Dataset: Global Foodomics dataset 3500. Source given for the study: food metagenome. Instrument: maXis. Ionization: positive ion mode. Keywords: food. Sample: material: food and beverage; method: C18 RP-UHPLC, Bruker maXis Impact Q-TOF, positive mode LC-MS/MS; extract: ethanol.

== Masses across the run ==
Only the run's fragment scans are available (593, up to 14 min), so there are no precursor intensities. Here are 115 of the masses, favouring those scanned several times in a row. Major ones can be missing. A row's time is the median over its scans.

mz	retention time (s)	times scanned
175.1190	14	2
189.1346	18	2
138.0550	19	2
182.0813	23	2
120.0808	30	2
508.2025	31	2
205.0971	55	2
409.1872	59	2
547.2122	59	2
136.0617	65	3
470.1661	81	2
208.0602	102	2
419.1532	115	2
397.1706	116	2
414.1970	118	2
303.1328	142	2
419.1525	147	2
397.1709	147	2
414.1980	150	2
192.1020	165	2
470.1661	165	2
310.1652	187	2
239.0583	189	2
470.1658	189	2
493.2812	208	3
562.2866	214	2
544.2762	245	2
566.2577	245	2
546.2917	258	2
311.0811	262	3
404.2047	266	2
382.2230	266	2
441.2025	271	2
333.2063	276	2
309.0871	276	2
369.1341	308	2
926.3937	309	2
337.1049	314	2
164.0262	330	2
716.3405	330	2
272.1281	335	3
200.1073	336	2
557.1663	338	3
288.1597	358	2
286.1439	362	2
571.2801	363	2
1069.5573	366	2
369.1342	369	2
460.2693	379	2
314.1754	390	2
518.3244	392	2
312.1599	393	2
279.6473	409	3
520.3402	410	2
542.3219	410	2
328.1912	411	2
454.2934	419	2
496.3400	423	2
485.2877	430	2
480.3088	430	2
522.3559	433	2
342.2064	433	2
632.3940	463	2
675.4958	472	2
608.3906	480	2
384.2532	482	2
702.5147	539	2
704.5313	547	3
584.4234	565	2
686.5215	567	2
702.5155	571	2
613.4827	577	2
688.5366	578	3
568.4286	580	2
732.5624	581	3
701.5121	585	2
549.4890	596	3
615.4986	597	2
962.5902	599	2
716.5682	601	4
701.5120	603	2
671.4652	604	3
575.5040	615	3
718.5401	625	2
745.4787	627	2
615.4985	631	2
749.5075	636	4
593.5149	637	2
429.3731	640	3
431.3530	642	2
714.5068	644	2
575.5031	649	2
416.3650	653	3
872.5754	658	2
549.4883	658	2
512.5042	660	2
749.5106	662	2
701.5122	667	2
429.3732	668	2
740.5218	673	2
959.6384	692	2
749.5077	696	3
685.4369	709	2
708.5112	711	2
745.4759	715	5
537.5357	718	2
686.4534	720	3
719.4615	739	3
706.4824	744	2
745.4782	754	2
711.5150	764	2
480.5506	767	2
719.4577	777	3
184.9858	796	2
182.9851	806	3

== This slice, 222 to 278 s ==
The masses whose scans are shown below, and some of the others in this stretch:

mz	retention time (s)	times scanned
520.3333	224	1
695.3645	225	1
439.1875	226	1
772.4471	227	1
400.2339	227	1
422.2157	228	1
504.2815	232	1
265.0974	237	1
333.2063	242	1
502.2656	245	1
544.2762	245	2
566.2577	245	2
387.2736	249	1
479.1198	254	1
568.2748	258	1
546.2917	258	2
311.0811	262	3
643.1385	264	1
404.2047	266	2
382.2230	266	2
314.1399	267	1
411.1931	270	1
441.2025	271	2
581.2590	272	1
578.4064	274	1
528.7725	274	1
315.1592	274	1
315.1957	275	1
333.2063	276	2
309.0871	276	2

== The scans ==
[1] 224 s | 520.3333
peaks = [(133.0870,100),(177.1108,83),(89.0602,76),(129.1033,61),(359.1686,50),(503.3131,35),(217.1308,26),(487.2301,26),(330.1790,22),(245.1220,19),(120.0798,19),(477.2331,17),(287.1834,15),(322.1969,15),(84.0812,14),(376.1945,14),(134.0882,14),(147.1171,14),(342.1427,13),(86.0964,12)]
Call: The ion is C22H50NO12+.

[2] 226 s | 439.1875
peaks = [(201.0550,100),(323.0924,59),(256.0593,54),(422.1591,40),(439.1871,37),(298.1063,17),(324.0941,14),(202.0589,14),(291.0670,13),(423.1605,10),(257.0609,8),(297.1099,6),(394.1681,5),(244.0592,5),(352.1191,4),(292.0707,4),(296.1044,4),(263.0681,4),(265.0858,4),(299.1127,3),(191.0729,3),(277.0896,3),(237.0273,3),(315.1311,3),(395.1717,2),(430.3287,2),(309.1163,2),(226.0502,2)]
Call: Likely formula C24H26N2O6 ([M+H]+, ion C24H27N2O6+). (p = 0.84).
Peak formulas, by exact mass:
  201.0550 C12H9O3+
  323.0924 C19H15O5+
  352.1191 C20H18NO5+
  422.1591 C24H24NO6+
  439.1871 C24H27N2O6+ precursor

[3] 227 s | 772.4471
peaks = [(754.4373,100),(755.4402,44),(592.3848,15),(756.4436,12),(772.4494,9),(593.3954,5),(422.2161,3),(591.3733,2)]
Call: Likely formula C39H65NO14 ([M+H]+, ion C39H66NO14+). (p = 0.80). Likely class: Steroids and steroid derivatives.
Peak formulas, by exact mass:
  592.3848 C33H54NO8+
  754.4373 C39H64NO13+
  772.4494 C39H66NO14+ precursor

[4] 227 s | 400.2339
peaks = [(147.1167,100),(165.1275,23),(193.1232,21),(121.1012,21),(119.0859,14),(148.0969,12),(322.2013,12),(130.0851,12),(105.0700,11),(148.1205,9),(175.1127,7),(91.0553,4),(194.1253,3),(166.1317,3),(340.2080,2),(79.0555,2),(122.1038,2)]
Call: Likely formula C20H33NO7 ([M+H]+, ion C20H34NO7+). (p = 0.74).
Peak formulas, by exact mass:
  91.0553 C7H7+
  105.0700 C8H9+
  119.0859 C9H11+
  121.1012 C9H13+
  147.1167 C11H15+
  148.0969 C6H14NO3+
  165.1275 C11H17O+
  175.1127 C12H15O+
  193.1232 C12H17O2+
  322.2013 C18H28NO4+

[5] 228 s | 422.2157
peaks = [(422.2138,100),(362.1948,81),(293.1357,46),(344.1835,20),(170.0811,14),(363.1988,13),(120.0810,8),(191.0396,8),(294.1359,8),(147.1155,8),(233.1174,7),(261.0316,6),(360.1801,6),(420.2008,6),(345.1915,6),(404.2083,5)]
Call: Appears at about the same time as scan 4, and the two masses fit one molecule, C20H33NO7, as [M+H]+ there and [M+Na]+ here. The ion is then C20H33NNaO7+.
Peak formulas, by exact mass:
  120.0810 C8H10N+
  170.0811 C8H12NO3+
  233.1174 C14H17O3+
  293.1357 C14H22NaO5+
  344.1835 C18H27NNaO4+
  345.1915 C17H29O7+
  362.1948 C18H29NNaO5+
  422.2138 C20H33NNaO7+ precursor

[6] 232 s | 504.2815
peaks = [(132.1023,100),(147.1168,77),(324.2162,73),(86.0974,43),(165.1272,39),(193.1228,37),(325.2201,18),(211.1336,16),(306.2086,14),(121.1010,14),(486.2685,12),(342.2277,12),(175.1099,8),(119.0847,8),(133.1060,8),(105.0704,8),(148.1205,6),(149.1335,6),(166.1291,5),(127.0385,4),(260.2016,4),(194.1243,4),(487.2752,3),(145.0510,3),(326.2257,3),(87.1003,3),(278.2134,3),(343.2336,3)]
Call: Likely formula C24H41NO10 ([M+H]+, ion C24H42NO10+). (p = 0.95).
Peak formulas, by exact mass:
  86.0974 C5H12N+
  105.0704 C8H9+
  119.0847 C9H11+
  121.1010 C9H13+
  127.0385 C6H7O3+
  132.1023 C6H14NO2+
  147.1168 C11H15+
  149.1335 C11H17+
  165.1272 C11H17O+
  193.1228 C12H17O2+
  211.1336 C12H19O3+
  324.2162 C18H30NO4+
  342.2277 C18H32NO5+
  486.2685 C24H40NO9+

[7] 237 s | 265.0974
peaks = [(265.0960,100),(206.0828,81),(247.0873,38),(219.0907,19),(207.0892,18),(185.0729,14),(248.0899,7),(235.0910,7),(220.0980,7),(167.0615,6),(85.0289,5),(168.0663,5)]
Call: Best ion formula, uncertain: C16H13N2O2+. The call may need more than this one scan.

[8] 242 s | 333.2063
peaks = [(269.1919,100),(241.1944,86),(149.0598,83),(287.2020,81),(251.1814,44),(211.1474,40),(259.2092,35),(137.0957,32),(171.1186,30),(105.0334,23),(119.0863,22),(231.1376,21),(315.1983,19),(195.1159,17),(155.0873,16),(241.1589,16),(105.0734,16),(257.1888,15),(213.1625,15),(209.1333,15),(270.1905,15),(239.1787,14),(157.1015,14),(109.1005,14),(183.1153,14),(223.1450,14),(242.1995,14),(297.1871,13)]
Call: The ion is C20H29O4+.

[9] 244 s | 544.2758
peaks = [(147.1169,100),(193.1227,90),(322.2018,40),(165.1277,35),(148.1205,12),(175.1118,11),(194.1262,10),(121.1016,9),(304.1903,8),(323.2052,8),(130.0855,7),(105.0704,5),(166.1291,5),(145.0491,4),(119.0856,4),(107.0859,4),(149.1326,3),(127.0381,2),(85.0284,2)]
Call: Best ion formula, uncertain: C26H42NO11+. (p = 0.59).
Peak formulas, by exact mass:
  105.0704 C8H9+
  121.1016 C9H13+
  130.0855 C6H12NO2+
  145.0491 C6H9O4+
  147.1169 C11H15+
  165.1277 C11H17O+
  175.1118 C12H15O+
  193.1227 C12H17O2+
  304.1903 C18H26NO3+
  322.2018 C18H28NO4+

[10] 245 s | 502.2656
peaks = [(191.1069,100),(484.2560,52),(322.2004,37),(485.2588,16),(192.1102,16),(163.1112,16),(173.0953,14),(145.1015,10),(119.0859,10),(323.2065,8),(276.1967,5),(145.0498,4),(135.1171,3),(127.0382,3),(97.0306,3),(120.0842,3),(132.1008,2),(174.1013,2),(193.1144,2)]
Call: Best ion formula, uncertain: C24H40NO10+. (p = 0.61).
Peak formulas, by exact mass:
  119.0859 C9H11+
  145.1015 C11H13+
  163.1112 C11H15O+
  173.0953 C12H13O+
  191.1069 C12H15O2+
  276.1967 C17H26NO2+
  322.2004 C18H28NO4+
  484.2560 C24H38NO9+

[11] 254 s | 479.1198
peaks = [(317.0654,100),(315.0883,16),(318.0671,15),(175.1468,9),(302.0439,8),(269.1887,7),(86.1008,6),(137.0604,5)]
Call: The ion is C22H23O12+. (p = 0.94). Likely class: Flavonoids. This scan alone may not settle the call.
Peak formulas, by exact mass:
  137.0604 C8H9O2+
  317.0654 C16H13O7+

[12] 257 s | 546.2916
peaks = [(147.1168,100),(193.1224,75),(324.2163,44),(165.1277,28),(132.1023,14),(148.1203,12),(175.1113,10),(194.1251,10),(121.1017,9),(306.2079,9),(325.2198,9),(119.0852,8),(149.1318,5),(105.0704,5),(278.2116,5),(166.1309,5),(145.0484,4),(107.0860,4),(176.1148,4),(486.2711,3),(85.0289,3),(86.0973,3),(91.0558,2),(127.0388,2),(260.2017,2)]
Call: Likely formula C26H43NO11 ([M+H]+, ion C26H44NO11+). (p = 0.82).
Peak formulas, by exact mass:
  105.0704 C8H9+
  119.0852 C9H11+
  121.1017 C9H13+
  132.1023 C6H14NO2+
  147.1168 C11H15+
  149.1318 C11H17+
  165.1277 C11H17O+
  175.1113 C12H15O+
  193.1224 C12H17O2+
  278.2116 C17H28NO2+
  324.2163 C18H30NO4+

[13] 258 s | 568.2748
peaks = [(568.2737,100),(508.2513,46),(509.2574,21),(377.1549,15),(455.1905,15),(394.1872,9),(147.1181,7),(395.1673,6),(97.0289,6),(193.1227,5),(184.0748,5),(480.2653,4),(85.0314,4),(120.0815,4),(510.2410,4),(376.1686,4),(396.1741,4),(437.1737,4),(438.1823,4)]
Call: Elutes with scan 12, and together they fit one molecule, C26H43NO11, as [M+H]+ there and [M+Na]+ here. That would make the ion C26H43NNaO11+.
Ranked candidates for C26H43NO11 [M+Na]+:
  [2,3,4,5-tetraacetyloxy-6-(decylamino)-6-oxohexyl] acetate, CCCCCCCCCCNC(=O)C(OC(C)=O)C(OC(C)=O)C(OC(C)=O)C(COC(C)=O)OC(C)=O: 0.05
  CC(=O)NC1C(OCCCCCCCCCCCC(=O)O)OC(COC(C)=O)C(OC(C)=O)C1OC(C)=O: 0.05
  other: 0.90
Peak formulas, by exact mass:
  97.0289 C5H5O2+
  120.0815 C8H10N+
  184.0748 C12H10NO+
  193.1227 C12H17O2+
  394.1872 C20H28NO7+
  395.1673 C18H28NaO8+
  508.2513 C24H39NNaO9+
  568.2737 C26H43NNaO11+ precursor

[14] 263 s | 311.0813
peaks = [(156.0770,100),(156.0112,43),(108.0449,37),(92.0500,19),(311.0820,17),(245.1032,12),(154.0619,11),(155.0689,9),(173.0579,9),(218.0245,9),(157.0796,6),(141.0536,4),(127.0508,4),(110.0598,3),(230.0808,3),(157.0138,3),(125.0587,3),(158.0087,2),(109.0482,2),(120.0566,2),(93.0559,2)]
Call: Likely Sulfadimethoxine, COc1cc(NS(=O)(=O)c2ccc(N)cc2)nc(OC)n1 (C12H14N4O4S, [M+H]+). (p = 0.79). Likely class: Benzene and substituted derivatives.
Ranked candidates for C12H14N4O4S [M+H]+:
  Sulfadimethoxine, COc1cc(NS(=O)(=O)c2ccc(N)cc2)nc(OC)n1: 0.79
  sulphamoprine, COc1cc(OC)nc(NS(=O)(=O)c2ccc(N)cc2)n1: 0.09
  Sulfadoxine, COc1ncnc(NS(=O)(=O)c2ccc(N)cc2)c1OC: 0.05
  other: 0.07
Peak formulas, by exact mass:
  92.0500 C6H6N+ (piece *c1ccc(N)cc1)
  108.0449 C6H6NO+
  127.0508 C5H7N2O2+
  154.0619 C6H8N3O2+ (piece *Nc1cc(OC)nc(OC)n1)
  156.0112 C6H6NO2S+ (piece *S(=O)(=O)c1ccc(N)cc1)
  156.0770 C6H10N3O2+ (piece *Nc1cc(OC)nc(OC)n1)
  245.1032 C12H13N4O2+
  311.0820 C12H15N4O4S+ precursor

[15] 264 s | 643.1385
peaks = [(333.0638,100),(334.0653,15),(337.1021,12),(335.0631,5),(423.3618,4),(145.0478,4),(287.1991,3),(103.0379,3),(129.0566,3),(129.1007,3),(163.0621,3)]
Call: Elutes with scan 14, and the two masses fit one molecule, C12H14N4O4S, as [M+H]+ there and [2M+Na]+ here. That would make the ion C24H28N8NaO8S2+.

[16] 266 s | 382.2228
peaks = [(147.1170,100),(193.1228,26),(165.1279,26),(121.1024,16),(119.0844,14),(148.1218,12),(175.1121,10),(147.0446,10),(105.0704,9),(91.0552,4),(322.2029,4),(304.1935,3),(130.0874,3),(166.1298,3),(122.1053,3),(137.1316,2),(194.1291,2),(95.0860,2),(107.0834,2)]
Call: The ion is C20H32NO6+. (p = 0.99).
Peak formulas, by exact mass:
  105.0704 C8H9+
  147.0446 C9H7O2+
  147.1170 C11H15+
  165.1279 C11H17O+
  175.1121 C12H15O+
  193.1228 C12H17O2+

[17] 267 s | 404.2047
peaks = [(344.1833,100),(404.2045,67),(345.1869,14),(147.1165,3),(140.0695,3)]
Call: Best ion formula, uncertain: C20H31NNaO6+. (p = 0.75).
Peak formulas, by exact mass:
  344.1833 C18H27NNaO4+
  404.2045 C20H31NNaO6+ precursor

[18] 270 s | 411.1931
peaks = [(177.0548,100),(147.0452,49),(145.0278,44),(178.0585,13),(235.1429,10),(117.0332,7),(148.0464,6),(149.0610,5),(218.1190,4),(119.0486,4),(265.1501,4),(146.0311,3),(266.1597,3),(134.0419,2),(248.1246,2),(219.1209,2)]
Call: Likely COc1cc(C=CC(=O)NCCCCNC(=O)C=Cc2ccc(O)cc2)ccc1O (C23H26N2O5, [M+H]+). (p = 0.71). Likely class: Cinnamic acids and derivatives. This scan alone may not settle the call.
Ranked candidates for C23H26N2O5 [M+H]+:
  COc1cc(C=CC(=O)NCCCCNC(=O)C=Cc2ccc(O)cc2)ccc1O: 0.71
  other: 0.29
Peak formulas, by exact mass:
  117.0332 C8H5O+
  119.0486 C8H7O+ (piece *C=Cc1ccc(O)cc1)
  145.0278 C9H5O2+
  177.0548 C10H9O3+ feruloyl acylium

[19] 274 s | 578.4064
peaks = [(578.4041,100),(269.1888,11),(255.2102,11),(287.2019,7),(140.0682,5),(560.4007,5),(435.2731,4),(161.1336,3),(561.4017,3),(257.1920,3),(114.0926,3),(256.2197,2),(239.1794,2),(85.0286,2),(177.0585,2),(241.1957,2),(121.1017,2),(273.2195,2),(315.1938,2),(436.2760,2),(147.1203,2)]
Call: Best ion formula, uncertain: C33H56NO7+.

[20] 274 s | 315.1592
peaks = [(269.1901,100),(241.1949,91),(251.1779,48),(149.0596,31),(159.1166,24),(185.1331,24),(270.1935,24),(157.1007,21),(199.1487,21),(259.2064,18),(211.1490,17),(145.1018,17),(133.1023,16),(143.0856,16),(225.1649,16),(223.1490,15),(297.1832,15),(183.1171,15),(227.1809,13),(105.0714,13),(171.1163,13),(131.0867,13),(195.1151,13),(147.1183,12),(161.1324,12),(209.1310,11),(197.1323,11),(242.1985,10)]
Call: Best ion formula, uncertain: C19H23O4+. The call may need more than this one scan.

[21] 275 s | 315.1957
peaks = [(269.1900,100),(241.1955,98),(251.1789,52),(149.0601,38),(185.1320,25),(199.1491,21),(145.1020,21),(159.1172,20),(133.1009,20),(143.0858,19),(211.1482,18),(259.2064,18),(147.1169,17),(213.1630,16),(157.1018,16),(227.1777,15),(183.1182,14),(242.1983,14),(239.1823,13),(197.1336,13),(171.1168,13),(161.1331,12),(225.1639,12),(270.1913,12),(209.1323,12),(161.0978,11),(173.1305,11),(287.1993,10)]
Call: The ion is C20H27O3+. (p = 1.00).
Peak formulas, by exact mass:
  133.1009 C10H13+
  143.0858 C11H11+
  145.1020 C11H13+
  147.1169 C11H15+
  149.0601 C9H9O2+
  157.1018 C12H13+
  159.1172 C12H15+
  161.1331 C12H17+
  171.1168 C13H15+
  185.1320 C14H17+
  199.1491 C15H19+
  209.1323 C16H17+
  211.1482 C16H19+
  213.1630 C16H21+
  225.1639 C17H21+
  241.1955 C18H25+
  251.1789 C19H23+
  259.2064 C18H27O+
  269.1900 C19H25O+

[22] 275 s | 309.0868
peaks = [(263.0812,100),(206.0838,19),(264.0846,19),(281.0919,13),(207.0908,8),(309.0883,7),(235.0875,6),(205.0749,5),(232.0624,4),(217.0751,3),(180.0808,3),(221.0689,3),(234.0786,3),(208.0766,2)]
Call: Likely Flazin, O=C(O)c1cc2c([nH]c3ccccc32)c(-c2ccc(CO)o2)n1 (C17H12N2O4, [M+H]+). (p = 0.81).
Ranked candidates for C17H12N2O4 [M+H]+:
  Flazin, O=C(O)c1cc2c([nH]c3ccccc32)c(-c2ccc(CO)o2)n1: 0.81
  other: 0.19
Peak formulas, by exact mass:
  206.0838 C14H10N2+•
  207.0908 C14H11N2+
  235.0875 C15H11N2O+
  263.0812 C16H11N2O2+
  281.0919 C16H13N2O3+
  309.0883 C17H13N2O4+ precursor

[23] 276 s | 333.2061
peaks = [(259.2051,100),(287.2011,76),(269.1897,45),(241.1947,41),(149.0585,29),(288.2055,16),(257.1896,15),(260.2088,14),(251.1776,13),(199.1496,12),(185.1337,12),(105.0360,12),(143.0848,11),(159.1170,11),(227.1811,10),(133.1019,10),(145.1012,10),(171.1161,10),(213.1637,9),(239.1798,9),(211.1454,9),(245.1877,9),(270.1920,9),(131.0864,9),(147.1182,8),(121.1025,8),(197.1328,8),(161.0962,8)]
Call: Likely formula C20H28O4 ([M+H]+, ion C20H29O4+). (p = 0.90). Likely class: Prenol lipids.
Peak formulas, by exact mass:
  131.0864 C10H11+
  133.1019 C10H13+
  143.0848 C11H11+
  145.1012 C11H13+
  159.1170 C12H15+
  161.0962 C11H13O+
  171.1161 C13H15+
  197.1328 C15H17+
  213.1637 C16H21+
  239.1798 C18H23+
  241.1947 C18H25+
  257.1896 C18H25O+
  259.2051 C18H27O+
  269.1897 C19H25O+
  287.2011 C19H27O2+

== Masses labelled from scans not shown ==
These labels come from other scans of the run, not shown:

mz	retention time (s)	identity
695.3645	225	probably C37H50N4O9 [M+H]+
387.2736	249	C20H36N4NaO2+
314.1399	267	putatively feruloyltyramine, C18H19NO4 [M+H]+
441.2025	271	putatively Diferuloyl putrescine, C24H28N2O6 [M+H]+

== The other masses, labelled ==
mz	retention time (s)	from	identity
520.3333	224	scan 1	probably C22H50NO12+
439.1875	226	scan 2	probably C24H26N2O6 [M+H]+
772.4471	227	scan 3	probably C39H65NO14 [M+H]+
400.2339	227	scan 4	probably C20H33NO7 [M+H]+
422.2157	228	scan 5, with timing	probably [M+Na]+ of the molecule that gives 400.2339 (C20H33NO7)
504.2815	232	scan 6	probably C24H41NO10 [M+H]+
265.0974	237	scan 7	tentatively C16H13N2O2+
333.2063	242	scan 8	probably C20H29O4+
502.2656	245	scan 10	tentatively C24H40NO10+
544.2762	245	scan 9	tentatively C26H42NO11+
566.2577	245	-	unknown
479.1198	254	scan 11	probably C22H23O12+
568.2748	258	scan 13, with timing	probably [M+Na]+ of the molecule that gives 546.2917 (C26H43NO11)
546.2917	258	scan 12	probably C26H43NO11 [M+H]+
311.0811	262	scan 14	likely Sulfadimethoxine, C12H14N4O4S [M+H]+, often an added standard
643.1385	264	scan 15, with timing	probably [2M+Na]+ of the molecule that gives 311.0811 (likely Sulfadimethoxine), often an added standard
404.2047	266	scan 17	tentatively C20H31NNaO6+
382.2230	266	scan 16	C20H32NO6+
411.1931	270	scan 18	likely COc1cc(C=CC(=O)NCCCCNC(=O)C=Cc2ccc(O)cc2)ccc1O, C23H26N2O5 [M+H]+
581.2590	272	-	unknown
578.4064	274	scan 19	tentatively C33H56NO7+
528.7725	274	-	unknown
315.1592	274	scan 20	tentatively C19H23O4+
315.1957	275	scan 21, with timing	probably [M+H-H2O]+ of the molecule that gives 333.2063 (C20H28O4)
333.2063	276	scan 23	probably C20H28O4 [M+H]+
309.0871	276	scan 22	likely Flazin, C17H12N2O4 [M+H]+

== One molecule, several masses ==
- At 227 s, 2 masses probably come from one molecule, C20H33NO7: 400.2339 [M+H]+ and 422.2157 [M+Na]+.
- At 258 s, 2 masses probably come from one molecule, C26H43NO11: 546.2917 [M+H]+ and 568.2748 [M+Na]+.
- At 262 s, 2 masses probably come from one molecule, likely Sulfadimethoxine (C12H14N4O4S), often an added standard: 311.0811 [M+H]+ and 643.1385 [2M+Na]+.
- At 276 s, 2 masses probably come from one molecule, C20H28O4: 333.2063 [M+H]+ and 315.1957 [M+H-H2O]+.